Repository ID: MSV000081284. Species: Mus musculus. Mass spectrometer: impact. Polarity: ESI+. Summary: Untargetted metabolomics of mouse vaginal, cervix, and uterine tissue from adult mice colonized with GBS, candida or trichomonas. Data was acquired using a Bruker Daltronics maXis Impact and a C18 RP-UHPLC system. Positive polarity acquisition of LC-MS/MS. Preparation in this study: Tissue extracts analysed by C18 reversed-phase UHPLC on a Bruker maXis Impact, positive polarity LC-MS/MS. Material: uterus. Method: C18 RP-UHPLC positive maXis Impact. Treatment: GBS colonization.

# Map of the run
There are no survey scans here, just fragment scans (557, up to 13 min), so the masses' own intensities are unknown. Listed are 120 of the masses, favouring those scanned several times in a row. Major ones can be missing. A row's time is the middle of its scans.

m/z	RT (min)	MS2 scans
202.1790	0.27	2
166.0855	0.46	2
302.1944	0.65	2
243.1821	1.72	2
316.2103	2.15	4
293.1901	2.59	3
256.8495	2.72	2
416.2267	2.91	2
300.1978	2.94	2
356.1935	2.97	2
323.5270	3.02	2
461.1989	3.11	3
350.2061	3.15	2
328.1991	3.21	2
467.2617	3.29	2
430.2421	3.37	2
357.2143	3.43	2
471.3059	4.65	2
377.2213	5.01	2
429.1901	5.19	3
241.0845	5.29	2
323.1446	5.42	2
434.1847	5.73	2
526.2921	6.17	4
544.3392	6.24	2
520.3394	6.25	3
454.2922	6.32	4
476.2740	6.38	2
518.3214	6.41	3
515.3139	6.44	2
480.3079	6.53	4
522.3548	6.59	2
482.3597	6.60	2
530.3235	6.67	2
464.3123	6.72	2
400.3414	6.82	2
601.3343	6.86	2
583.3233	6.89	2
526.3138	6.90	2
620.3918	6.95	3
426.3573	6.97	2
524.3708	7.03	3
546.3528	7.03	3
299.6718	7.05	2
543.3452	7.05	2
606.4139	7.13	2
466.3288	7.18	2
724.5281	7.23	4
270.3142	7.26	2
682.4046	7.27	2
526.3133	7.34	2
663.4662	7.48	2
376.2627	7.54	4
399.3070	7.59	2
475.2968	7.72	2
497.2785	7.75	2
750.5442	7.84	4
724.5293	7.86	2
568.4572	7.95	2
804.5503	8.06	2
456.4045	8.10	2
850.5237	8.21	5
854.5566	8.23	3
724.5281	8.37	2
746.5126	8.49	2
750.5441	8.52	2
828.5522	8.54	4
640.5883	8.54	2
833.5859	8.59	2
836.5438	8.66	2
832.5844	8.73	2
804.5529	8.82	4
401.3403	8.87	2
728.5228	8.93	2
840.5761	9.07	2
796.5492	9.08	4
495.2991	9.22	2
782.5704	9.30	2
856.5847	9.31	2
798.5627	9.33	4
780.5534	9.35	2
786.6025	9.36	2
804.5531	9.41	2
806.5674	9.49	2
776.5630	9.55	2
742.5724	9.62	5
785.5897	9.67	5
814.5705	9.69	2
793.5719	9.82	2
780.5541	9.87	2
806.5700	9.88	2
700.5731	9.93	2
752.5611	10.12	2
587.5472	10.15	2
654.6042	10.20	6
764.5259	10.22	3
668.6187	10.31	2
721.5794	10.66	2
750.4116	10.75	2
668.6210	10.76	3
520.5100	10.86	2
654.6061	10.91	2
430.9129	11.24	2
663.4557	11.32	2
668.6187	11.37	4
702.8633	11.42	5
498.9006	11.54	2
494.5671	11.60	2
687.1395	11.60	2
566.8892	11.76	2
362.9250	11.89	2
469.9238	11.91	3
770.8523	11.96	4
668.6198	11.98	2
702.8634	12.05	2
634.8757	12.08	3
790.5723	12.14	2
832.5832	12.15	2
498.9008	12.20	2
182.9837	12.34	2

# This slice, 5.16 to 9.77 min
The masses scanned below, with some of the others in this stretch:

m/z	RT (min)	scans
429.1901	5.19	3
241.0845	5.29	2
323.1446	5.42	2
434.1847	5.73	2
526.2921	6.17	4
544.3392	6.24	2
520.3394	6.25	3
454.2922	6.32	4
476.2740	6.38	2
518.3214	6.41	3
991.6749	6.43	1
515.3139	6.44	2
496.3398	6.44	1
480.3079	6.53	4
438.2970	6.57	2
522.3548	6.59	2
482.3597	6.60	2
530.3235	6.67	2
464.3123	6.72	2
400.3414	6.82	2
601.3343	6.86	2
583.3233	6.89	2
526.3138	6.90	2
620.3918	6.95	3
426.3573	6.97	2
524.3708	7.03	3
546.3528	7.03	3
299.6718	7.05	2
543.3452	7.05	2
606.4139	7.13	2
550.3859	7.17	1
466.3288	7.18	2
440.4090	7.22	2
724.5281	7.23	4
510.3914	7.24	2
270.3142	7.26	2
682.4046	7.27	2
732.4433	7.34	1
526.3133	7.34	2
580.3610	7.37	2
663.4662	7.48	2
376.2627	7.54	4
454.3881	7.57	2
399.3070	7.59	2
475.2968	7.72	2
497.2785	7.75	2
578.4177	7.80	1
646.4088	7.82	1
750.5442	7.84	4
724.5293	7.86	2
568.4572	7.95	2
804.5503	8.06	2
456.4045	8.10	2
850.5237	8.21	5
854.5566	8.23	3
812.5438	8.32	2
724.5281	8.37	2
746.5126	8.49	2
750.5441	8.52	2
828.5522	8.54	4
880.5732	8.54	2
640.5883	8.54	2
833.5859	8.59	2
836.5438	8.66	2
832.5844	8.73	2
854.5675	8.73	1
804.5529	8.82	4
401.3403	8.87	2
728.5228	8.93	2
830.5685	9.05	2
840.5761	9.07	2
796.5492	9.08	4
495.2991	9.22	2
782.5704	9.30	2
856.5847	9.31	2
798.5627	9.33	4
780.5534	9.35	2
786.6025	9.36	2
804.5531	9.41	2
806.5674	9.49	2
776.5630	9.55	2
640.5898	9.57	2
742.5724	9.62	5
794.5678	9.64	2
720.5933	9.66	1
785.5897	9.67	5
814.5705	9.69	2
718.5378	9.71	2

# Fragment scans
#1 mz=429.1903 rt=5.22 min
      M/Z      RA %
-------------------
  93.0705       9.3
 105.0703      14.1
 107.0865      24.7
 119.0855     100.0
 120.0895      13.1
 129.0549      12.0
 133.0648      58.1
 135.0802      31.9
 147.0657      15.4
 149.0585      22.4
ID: The ion is C24H29O7+. (p = 0.94)

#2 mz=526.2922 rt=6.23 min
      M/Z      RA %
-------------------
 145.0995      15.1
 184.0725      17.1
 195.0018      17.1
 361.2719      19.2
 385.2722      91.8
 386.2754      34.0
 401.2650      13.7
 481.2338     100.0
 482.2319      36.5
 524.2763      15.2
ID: Assigned product ions: 482.2319 C24H37NO7P+, 481.2338 C25H38O7P+. Tentative composition C27H45NO7P+. (p = 0.84)

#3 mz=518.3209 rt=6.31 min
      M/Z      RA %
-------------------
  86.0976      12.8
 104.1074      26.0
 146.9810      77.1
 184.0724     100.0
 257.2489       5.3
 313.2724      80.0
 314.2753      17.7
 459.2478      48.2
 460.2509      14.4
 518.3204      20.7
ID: The ion is C24H50NNaO7P+. (p = 1.00) Class: Glycerophospholipids.

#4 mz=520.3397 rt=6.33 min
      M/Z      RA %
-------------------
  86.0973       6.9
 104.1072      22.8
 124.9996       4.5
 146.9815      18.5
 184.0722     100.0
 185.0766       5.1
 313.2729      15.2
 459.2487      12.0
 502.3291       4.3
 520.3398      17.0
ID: Fragments: 313.2729 C19H37O3+, 104.1072 C5H14NO+. A weak lead: LPC 18:2, C26H50NO7P, [M+H]+. (p = 0.54)

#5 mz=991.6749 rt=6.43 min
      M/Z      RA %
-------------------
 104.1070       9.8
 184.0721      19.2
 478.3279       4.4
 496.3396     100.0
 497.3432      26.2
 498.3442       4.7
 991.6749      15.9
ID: Fragments: 478.3279 C24H49NO6P+, 104.1070 C5H14NO+. The ion is C48H101N2O14P2+. (p = 0.98) Class: Glycerophospholipids.

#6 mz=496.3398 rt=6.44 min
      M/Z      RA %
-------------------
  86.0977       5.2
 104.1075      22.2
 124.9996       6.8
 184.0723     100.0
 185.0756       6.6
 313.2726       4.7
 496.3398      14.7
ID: lysophosphatidylcholine; LPC 16:0; C24H50NO7P; [M+H]+.

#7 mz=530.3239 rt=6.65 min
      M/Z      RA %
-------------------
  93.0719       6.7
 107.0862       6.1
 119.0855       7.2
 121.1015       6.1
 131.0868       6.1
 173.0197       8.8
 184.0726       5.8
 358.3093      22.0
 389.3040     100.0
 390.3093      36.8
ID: The ion is C27H49NO7P+. (p = 1.00)

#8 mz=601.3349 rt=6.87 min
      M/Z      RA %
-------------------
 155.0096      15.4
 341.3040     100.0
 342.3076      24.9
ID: Probably LPI 18:0, C27H53O12P, as [M+H]+. (p = 0.78)

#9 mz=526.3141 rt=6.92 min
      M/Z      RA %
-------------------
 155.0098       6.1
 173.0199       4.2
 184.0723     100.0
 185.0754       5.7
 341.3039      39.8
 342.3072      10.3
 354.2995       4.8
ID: Assigned product ions: 354.2995 C21H40NO3+, 341.3039 C21H41O3+, 173.0199 C3H10O6P+, 155.0098 C3H8O5P+. A weak lead: LPS 18:0, C24H48NO9P, [M+H]+. (p = 0.57)

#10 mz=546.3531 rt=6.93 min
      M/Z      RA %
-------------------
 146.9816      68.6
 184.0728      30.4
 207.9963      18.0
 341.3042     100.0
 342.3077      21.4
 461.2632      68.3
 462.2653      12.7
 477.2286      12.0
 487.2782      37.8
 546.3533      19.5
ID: Probably LPC 18:0, C26H54NO7P, as [M+Na]+. (p = 0.77)

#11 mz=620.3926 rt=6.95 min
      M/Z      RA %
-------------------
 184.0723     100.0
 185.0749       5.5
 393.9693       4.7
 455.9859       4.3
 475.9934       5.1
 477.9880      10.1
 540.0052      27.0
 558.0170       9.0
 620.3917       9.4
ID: Tentative composition C31H59NO9P+.

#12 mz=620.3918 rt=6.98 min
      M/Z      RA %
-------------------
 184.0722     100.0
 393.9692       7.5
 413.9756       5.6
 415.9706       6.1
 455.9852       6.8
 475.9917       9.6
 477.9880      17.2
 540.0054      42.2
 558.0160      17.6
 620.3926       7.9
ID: Tentative composition C31H59NO9P+.

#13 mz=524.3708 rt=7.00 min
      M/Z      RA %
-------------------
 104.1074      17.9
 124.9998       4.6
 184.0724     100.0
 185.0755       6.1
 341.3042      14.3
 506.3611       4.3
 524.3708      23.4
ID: Comes out with scan 10, and together they fit one molecule, C26H54NO7P, as [M+Na]+ there and [M+H]+ here. Assigned ions: 341.3042 C21H41O3+, 124.9998 C2H6O4P+, 104.1074 C5H14NO+. Lipid: LPC 18:0 (C26H54NO7P, [M+H]+). The spectrum gives chain length, not branching or attachment site.

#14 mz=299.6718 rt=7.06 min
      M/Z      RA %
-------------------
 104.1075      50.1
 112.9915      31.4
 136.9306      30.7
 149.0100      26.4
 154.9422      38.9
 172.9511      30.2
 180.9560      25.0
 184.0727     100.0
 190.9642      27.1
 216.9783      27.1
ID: No annotation.

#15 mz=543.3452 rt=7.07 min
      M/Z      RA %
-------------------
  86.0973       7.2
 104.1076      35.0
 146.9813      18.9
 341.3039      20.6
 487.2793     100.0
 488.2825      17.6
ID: By mass alone: 104.1076 C5H14NO+, 86.0973 C5H12N+.

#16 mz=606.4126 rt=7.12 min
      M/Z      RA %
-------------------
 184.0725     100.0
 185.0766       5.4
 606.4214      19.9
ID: C31H61NO8P+; most likely C31H60NO8P as [M+H]+. No structure assigned. (p = 0.93)

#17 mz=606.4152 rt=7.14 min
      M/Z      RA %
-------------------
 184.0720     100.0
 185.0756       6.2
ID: The ion is C31H61NO8P+. This scan alone may not settle the call. (p = 0.93)

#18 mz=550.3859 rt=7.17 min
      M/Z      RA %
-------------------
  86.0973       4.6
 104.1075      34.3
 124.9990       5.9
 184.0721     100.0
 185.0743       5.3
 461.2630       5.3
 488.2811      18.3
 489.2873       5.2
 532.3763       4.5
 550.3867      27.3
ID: [M+H]+ of LPC 20:1, C28H56NO7P. (p = 0.97)

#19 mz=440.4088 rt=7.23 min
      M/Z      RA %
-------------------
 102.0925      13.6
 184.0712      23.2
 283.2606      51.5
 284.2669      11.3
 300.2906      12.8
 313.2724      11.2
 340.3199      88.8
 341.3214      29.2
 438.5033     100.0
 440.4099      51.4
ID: The ion is C27H54NO3+. This scan alone may not settle the call.

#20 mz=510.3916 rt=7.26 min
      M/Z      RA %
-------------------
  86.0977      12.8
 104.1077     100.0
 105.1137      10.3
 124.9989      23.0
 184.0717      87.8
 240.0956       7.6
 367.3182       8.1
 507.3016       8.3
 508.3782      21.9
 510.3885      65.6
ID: The ion is C26H57NO6P+. This scan alone may not settle the call.

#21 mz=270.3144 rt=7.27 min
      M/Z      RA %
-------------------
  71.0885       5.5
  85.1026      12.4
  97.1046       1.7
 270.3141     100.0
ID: The ion is C18H40N+.

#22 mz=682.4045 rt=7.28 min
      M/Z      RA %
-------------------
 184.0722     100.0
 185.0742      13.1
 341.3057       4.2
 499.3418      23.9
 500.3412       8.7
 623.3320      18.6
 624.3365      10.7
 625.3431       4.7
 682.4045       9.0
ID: Tentative composition C34H62NNaO9P+. (p = 0.88)

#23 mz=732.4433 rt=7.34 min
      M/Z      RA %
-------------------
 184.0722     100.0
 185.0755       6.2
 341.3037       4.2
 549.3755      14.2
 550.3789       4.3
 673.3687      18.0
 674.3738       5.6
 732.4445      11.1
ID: Level 3: related to LPC 22:0 or its isomer PC O-22:0, with +C7H4O4 (+152.0110 Da). Likely C37H66NO11P, observed as [M+H]+. The scaffold is a hypothesis.

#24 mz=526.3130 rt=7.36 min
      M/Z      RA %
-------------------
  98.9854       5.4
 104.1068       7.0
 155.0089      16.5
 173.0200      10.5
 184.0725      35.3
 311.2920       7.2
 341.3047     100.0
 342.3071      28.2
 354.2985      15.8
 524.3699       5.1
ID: A weak lead: LPS 18:0, C24H48NO9P, [M+H]+. (p = 0.57)

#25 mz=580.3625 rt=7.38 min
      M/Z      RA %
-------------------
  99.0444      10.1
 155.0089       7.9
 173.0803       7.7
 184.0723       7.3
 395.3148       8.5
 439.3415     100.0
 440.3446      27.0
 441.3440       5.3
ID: Peaks explained: 439.3415 C26H47O5+, 395.3148 C24H43O4+, 173.0803 C8H13O4+, 99.0444 C5H7O2+. The ion is C28H55NO9P+. (p = 0.98)

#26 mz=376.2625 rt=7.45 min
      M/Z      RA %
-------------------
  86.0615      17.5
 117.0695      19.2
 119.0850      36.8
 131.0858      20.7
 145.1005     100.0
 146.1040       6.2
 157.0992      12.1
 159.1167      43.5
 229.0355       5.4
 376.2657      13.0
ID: Fragment formulas: 159.1167 C12H15+, 145.1005 C11H13+, 131.0858 C10H11+, 119.0850 C9H11+, 117.0695 C9H9+. Tentative composition C26H34NO+. (p = 0.58)

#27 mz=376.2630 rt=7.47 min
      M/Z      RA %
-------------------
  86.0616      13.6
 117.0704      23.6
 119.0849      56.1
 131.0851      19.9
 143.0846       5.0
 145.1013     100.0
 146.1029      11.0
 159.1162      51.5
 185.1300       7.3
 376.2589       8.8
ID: The ion is C26H34NO+. (p = 0.96)

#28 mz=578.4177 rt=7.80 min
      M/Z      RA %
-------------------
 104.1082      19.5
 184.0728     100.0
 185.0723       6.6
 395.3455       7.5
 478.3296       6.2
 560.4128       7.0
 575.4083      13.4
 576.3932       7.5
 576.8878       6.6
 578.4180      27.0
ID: Level 3: LPC 22:1 | C30H60NO7P | [M+H]+.

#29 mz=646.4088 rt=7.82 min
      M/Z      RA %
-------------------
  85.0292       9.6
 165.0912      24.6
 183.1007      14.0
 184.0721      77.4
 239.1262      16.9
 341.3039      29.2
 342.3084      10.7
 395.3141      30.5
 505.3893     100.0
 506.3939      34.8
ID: Assigned product ions: 505.3893 C31H53O5+, 395.3141 C24H43O4+, 341.3039 C21H41O3+, 183.1007 C10H15O3+, 165.0912 C10H13O2+, 85.0292 C4H5O2+. The ion is C33H61NO9P+. (p = 0.93) Class: Glycerophospholipids.

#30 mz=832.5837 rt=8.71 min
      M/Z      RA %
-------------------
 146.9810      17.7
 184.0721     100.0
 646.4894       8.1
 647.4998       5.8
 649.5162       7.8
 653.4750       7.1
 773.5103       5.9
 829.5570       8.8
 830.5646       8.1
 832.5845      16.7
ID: The ion is C48H83NO8P+. (p = 0.94)

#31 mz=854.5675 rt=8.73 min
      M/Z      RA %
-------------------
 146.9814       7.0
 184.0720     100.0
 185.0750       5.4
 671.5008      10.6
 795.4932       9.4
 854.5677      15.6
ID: The ion is C50H81NO8P+. (p = 0.99)

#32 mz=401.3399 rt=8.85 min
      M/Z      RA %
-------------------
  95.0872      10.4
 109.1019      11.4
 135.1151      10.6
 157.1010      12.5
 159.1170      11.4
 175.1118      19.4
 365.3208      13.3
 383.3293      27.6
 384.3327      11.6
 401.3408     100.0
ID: Fragment formulas: 383.3293 C27H43O+, 175.1118 C12H15O+. C27H45O2+; most likely C27H44O2 as [M+H]+. No structure assigned. (p = 0.95)

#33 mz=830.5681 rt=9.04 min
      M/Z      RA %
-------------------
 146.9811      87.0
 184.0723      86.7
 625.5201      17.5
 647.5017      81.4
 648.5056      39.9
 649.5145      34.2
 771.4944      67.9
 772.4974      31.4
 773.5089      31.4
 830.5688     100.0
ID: Peaks explained: 771.4944 C43H73NaO8P+, 146.9811 C2H5NaO4P+. The ion is C46H82NNaO8P+. (p = 0.94)

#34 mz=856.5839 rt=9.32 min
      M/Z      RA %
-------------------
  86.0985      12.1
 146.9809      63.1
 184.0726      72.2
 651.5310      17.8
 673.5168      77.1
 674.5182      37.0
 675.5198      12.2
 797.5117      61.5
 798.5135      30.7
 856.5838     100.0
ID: Assigned ions: 797.5117 C45H75NaO8P+, 146.9809 C2H5NaO4P+. The ion is C48H84NNaO8P+. (p = 0.97)

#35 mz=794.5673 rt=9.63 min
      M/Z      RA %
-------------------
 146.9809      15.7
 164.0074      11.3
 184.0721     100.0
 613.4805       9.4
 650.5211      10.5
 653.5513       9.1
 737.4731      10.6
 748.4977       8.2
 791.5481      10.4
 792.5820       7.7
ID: The ion is C45H81NO8P+. (p = 0.93)

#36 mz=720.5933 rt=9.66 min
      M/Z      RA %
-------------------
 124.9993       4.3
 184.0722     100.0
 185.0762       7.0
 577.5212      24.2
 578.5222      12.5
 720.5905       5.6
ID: Lipid: PC O-32:0 (C40H82NO7P, [M+H]+).

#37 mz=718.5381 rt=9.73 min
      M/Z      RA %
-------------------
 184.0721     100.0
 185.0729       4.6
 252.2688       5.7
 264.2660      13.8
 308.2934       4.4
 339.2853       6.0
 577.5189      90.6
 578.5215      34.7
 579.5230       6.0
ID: The ion is C39H77NO8P+. (p = 1.00)

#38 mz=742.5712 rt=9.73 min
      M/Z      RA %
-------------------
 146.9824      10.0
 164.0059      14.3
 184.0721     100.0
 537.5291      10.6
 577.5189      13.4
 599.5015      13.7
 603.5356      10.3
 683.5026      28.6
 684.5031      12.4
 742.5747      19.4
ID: Appears at about the same time as scan 36, and together they fit one molecule, C40H82NO7P, as [M+H]+ there and [M+Na]+ here. The ion is then C40H82NNaO7P+.

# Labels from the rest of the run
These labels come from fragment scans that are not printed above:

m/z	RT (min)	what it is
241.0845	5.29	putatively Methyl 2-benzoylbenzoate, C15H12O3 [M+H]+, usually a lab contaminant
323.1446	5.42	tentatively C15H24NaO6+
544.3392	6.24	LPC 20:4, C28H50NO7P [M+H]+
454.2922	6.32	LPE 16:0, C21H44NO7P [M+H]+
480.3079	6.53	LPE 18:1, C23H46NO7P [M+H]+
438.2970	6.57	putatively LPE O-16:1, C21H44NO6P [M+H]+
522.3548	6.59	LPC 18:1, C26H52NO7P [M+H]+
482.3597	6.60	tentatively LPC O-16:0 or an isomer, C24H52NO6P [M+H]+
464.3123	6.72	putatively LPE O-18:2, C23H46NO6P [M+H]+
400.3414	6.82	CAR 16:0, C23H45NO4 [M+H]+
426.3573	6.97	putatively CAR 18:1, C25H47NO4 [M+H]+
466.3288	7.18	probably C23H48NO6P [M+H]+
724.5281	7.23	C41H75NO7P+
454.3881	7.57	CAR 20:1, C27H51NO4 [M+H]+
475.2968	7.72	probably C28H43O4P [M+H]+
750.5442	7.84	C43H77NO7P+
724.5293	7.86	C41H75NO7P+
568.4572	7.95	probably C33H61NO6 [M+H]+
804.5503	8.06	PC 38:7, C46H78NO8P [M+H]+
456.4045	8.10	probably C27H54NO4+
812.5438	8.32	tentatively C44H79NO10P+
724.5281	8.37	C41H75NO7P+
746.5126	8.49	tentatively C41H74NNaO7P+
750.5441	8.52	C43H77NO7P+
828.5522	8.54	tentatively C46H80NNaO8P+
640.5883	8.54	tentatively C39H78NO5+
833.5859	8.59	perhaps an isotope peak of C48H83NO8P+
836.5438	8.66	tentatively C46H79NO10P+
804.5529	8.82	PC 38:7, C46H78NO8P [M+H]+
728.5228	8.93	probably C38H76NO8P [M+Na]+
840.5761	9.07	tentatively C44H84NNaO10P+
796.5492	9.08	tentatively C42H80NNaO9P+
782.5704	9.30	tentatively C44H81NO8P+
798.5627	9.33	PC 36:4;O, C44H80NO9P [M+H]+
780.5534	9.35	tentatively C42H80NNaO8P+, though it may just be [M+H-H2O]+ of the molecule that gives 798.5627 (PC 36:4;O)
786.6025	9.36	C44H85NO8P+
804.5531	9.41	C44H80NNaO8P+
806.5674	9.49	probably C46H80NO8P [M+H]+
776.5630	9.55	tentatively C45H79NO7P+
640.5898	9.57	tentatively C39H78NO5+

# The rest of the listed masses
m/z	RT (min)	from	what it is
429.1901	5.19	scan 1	C24H29O7+
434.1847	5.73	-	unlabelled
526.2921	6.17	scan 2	tentatively C27H45NO7P+
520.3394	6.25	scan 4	tentatively LPC 18:2, C26H50NO7P [M+H]+
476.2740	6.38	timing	probably [M+Na]+ of the molecule that gives 454.2922 (LPE 16:0)
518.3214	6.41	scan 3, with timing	probably [M+Na]+ of the molecule that gives 496.3398 (LPC 16:0)
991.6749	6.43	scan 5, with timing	probably [2M+H]+ of the molecule that gives 496.3398 (LPC 16:0)
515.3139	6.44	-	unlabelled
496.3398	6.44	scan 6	LPC 16:0, C24H50NO7P [M+H]+
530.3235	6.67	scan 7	C27H49NO7P+
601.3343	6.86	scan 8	likely LPI 18:0, C27H53O12P [M+H]+
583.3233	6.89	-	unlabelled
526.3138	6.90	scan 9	tentatively LPS 18:0, C24H48NO9P [M+H]+
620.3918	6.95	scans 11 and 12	tentatively C31H59NO9P+
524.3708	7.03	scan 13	LPC 18:0, C26H54NO7P [M+H]+
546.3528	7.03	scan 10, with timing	probably [M+Na]+ of the molecule that gives 524.3708 (LPC 18:0)
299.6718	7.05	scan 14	unlabelled
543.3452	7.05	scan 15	unlabelled
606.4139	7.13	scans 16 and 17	probably C31H60NO8P [M+H]+
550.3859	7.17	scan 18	LPC 20:1, C28H56NO7P [M+H]+
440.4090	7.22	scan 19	probably C27H54NO3+
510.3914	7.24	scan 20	probably C26H57NO6P+
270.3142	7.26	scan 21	probably C18H40N+
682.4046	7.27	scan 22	tentatively C34H62NNaO9P+
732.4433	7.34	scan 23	probably C37H66NO11P [M+H]+
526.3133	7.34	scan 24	tentatively LPS 18:0, C24H48NO9P [M+H]+
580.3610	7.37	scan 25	C28H55NO9P+
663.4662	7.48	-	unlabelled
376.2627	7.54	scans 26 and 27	tentatively C26H34NO+
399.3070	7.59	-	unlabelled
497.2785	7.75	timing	probably [M+Na]+ of the molecule that gives 475.2968 (C28H43O4P)
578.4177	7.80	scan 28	LPC 22:1, C30H60NO7P [M+H]+
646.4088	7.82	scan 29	C33H61NO9P+
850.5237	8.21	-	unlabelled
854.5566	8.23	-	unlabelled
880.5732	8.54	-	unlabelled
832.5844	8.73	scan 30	C48H83NO8P+
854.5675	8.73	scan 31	C50H81NO8P+
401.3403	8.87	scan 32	probably C27H44O2 [M+H]+
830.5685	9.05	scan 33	C46H82NNaO8P+
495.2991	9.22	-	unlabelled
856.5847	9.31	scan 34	C48H84NNaO8P+
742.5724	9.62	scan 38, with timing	probably [M+Na]+ of the molecule that gives 720.5933 (PC O-32:0)
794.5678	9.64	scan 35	C45H81NO8P+
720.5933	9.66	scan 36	PC O-32:0, C40H82NO7P [M+H]+
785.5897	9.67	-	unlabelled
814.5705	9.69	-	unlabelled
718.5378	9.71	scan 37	C39H77NO8P+

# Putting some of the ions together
- At 6.32 min, 2 masses probably come from one molecule, LPE 16:0 (C21H44NO7P): 454.2922 [M+H]+ and 476.2740 [M+Na]+.
- At 6.44 min, 3 masses probably come from one molecule, LPC 16:0 (C24H50NO7P): 496.3398 [M+H]+, 518.3214 [M+Na]+ and 991.6749 [2M+H]+.
- At 7.03 min, 2 masses probably come from one molecule, LPC 18:0 (C26H54NO7P): 524.3708 [M+H]+ and 546.3528 [M+Na]+.
- At 7.72 min, 2 masses probably come from one molecule, C28H43O4P: 475.2968 [M+H]+ and 497.2785 [M+Na]+.
- At 9.66 min, 2 masses probably come from one molecule, PC O-32:0 (C40H82NO7P): 720.5933 [M+H]+ and 742.5724 [M+Na]+.